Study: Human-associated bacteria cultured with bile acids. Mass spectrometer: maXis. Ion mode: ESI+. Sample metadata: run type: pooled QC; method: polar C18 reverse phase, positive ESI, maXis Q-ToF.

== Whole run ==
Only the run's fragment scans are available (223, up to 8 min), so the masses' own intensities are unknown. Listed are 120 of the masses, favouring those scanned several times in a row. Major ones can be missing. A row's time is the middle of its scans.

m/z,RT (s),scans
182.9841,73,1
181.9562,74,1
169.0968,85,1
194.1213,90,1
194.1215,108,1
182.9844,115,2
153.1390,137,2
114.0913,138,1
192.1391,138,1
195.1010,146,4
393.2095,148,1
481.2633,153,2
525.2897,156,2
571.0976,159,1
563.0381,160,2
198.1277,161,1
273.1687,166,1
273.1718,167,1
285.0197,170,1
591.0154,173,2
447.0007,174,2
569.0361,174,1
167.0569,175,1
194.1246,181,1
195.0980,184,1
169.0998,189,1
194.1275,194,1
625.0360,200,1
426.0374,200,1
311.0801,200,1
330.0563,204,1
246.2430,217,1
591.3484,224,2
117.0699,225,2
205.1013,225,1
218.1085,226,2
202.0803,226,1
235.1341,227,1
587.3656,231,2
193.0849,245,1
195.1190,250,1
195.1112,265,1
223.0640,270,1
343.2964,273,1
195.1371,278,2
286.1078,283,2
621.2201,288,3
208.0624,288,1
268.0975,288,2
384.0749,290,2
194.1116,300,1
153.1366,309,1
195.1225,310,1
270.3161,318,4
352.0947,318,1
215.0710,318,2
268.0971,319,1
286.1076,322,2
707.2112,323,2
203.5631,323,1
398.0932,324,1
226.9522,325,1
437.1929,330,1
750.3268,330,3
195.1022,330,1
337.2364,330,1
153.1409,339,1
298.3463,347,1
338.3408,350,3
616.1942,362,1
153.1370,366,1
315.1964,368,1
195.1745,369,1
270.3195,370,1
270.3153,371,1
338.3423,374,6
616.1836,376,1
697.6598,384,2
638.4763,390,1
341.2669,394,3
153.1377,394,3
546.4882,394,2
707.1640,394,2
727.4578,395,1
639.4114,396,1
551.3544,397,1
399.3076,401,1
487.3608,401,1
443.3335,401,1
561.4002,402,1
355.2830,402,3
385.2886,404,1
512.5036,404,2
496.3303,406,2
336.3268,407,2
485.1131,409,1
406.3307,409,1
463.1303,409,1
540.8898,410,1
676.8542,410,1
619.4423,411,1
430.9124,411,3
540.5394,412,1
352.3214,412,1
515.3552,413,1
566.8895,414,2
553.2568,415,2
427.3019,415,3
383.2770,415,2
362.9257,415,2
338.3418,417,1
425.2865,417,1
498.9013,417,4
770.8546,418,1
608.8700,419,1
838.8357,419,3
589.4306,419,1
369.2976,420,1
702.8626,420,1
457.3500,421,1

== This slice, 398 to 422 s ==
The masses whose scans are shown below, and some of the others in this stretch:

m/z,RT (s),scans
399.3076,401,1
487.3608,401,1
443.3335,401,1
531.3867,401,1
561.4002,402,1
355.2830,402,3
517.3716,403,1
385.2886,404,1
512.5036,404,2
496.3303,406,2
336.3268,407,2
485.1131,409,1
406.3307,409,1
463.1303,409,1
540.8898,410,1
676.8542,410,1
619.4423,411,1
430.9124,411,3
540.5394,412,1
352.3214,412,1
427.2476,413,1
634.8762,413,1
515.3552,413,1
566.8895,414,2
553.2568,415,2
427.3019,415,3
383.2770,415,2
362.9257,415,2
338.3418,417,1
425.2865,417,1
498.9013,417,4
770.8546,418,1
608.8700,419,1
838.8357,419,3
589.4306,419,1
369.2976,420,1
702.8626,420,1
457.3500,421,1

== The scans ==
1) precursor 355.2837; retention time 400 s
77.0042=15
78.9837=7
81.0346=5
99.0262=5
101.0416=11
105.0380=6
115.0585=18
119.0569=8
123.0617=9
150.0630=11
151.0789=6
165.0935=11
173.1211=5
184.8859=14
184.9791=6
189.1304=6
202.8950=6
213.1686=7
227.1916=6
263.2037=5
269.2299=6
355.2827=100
Best ion formula, uncertain: C21H39O4+. This scan alone may not settle the call.

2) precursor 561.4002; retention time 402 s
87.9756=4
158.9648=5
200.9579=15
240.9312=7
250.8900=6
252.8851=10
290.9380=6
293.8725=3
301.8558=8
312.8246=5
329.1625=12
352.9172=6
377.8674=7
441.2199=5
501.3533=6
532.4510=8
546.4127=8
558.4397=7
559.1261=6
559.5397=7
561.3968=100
Best ion formula, uncertain: C28H58NaO9+. This scan alone may not settle the call.

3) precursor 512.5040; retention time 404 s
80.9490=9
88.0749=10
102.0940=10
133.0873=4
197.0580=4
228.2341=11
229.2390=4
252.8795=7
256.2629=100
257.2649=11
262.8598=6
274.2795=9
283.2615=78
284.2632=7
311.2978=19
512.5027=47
Composition C32H66NO3+; not identified further. This scan alone may not settle the call.
Peak assignments: 512.5027 precursor | 283.2615 C18H35O2+ | 256.2629 C16H34NO+ | 88.0749 C4H10NO+

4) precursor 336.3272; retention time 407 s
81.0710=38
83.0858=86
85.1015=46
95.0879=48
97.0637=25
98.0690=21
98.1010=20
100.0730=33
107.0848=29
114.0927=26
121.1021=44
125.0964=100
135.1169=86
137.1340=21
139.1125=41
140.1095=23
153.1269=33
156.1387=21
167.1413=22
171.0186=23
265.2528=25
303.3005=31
Best ion formula, uncertain: C22H42NO+.
Peak assignments: 265.2528 C18H33O+ | 156.1387 C9H18NO+ | 153.1269 C10H17O+ | 139.1125 C9H15O+ | 135.1169 C10H15+ | 125.0964 C8H13O+ | 121.1021 C9H13+ | 107.0848 C8H11+ | 85.1015 C6H13+ | 83.0858 C6H11+

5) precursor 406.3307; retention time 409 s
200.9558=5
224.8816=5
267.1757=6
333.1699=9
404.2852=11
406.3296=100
Best ion formula, uncertain: C25H44NO3+.

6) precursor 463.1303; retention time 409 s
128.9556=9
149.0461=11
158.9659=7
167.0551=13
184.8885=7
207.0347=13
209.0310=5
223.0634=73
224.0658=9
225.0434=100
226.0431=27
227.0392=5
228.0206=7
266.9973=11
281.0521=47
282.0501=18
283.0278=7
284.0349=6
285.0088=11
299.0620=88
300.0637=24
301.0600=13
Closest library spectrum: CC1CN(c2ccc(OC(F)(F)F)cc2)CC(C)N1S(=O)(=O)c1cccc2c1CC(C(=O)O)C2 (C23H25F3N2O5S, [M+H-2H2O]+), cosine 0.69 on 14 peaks; too weak to name it. No confident formula.

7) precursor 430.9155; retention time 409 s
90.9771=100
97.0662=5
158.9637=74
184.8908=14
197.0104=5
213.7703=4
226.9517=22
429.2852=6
Likely salt cluster ion.

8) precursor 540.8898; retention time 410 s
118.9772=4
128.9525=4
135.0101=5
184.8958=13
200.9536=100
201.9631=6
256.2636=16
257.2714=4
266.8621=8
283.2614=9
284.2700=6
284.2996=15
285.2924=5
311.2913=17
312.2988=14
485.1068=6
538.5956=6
Likely inorganic or metal-containing ion. This scan alone may not settle the call.

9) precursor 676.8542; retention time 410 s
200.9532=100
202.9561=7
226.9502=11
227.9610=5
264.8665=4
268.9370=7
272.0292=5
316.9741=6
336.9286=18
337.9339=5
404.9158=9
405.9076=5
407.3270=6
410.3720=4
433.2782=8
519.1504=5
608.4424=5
Likely inorganic or metal-containing ion.

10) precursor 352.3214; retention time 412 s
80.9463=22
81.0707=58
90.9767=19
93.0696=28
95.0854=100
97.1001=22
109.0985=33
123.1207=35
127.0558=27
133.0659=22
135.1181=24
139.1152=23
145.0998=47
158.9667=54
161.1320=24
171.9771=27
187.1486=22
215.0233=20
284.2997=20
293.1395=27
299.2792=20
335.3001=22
Composition C22H42NO2+; not identified further.

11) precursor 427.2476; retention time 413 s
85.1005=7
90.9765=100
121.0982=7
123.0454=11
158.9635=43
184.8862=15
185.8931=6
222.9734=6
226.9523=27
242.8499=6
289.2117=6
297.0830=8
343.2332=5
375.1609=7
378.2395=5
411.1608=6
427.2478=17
Best ion formula, uncertain: C24H36NaO5+. This scan alone may not settle the call. Much of the strong signal is not assigned to this ion.

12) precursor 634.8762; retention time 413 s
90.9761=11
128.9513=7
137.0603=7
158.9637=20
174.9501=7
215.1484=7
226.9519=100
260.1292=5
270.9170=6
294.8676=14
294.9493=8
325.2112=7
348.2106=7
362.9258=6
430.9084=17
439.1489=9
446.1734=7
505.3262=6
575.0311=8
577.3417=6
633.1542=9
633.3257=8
Likely salt cluster ion. This scan alone may not settle the call.

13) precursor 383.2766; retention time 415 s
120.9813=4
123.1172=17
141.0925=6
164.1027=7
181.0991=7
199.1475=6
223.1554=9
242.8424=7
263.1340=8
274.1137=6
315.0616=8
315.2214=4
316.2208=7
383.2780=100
Best ion formula, uncertain: C22H39O5+. This scan alone may not settle the call.

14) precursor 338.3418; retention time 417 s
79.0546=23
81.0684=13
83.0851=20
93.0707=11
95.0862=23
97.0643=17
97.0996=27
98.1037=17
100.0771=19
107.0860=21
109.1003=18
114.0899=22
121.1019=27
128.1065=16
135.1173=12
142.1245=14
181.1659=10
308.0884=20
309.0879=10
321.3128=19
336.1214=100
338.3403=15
Composition C22H44NO+; not identified further.

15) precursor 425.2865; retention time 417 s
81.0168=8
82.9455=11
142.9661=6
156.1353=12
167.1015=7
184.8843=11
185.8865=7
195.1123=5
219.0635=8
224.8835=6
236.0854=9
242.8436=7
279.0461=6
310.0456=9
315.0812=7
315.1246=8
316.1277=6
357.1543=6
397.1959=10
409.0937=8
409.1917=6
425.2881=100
Best ion formula, uncertain: C22H42NaO6+. This scan alone may not settle the call.

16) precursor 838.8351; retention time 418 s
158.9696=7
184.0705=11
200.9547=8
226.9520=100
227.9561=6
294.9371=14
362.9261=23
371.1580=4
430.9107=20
Likely salt cluster ion.

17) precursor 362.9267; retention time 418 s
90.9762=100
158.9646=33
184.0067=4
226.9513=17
Likely salt cluster ion.

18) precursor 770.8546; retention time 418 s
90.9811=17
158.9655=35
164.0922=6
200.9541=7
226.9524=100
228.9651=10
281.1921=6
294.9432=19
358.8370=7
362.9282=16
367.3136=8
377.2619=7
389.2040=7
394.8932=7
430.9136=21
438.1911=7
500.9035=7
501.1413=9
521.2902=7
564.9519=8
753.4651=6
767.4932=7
Likely salt cluster ion. This scan alone may not settle the call.

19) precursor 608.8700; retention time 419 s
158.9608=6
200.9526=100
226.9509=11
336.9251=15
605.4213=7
Likely inorganic or metal-containing ion.

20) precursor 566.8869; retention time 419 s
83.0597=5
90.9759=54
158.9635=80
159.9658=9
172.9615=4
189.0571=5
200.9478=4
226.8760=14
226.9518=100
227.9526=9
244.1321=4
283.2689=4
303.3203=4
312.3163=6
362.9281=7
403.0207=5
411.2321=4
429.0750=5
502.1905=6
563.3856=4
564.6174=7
Likely salt cluster ion.

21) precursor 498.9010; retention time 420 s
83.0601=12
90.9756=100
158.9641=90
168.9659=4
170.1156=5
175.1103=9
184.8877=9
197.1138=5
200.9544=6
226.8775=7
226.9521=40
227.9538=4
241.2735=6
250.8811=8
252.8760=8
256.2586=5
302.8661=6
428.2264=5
Likely salt cluster ion.

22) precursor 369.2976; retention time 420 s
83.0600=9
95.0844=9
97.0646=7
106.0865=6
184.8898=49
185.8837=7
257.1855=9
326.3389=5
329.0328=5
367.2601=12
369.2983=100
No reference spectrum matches. No confident formula. Low-mass fragments fit 106.0865 C4H12NO2+, 83.0600 C4H7N2+.

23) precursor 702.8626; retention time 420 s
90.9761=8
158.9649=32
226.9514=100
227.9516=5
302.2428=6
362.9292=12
Likely salt cluster ion.

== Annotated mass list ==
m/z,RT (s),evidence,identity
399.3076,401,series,"likely a PEG-type polymer or detergent, in a series with steps of C2H4O"
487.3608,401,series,"likely a PEG-type polymer or detergent, in a series with steps of C2H4O"
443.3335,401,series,"likely a PEG-type polymer or detergent, in a series with steps of C2H4O"
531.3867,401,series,"likely a PEG-type polymer or detergent, in a series with steps of C2H4O"
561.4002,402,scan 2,tentatively C28H58NaO9+
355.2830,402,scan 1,"tentatively C21H39O4+, in a PEG-type series, so probably a contaminant"
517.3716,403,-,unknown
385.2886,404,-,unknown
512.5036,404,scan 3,probably C32H66NO3+
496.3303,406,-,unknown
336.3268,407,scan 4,tentatively C22H42NO+
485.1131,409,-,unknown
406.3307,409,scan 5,tentatively C25H44NO3+
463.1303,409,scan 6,unknown
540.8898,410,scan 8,probably an inorganic or metal-containing ion
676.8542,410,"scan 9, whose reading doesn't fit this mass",unknown
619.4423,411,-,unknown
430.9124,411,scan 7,probably a salt cluster ion
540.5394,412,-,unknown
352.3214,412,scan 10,probably C22H42NO2+
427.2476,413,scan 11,tentatively C24H36NaO5+ (the spectrum may be mixed)
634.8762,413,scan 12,probably a salt cluster ion
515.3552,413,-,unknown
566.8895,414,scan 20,probably a salt cluster ion
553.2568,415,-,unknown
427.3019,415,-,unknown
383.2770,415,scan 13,tentatively C22H39O5+
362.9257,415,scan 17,probably a salt cluster ion
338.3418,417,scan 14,probably C22H44NO+
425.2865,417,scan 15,tentatively C22H42NaO6+
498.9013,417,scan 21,probably a salt cluster ion
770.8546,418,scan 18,probably a salt cluster ion
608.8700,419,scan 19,probably an inorganic or metal-containing ion
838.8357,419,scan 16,probably a salt cluster ion
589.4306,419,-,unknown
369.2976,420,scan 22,unknown
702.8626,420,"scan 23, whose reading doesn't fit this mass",unknown
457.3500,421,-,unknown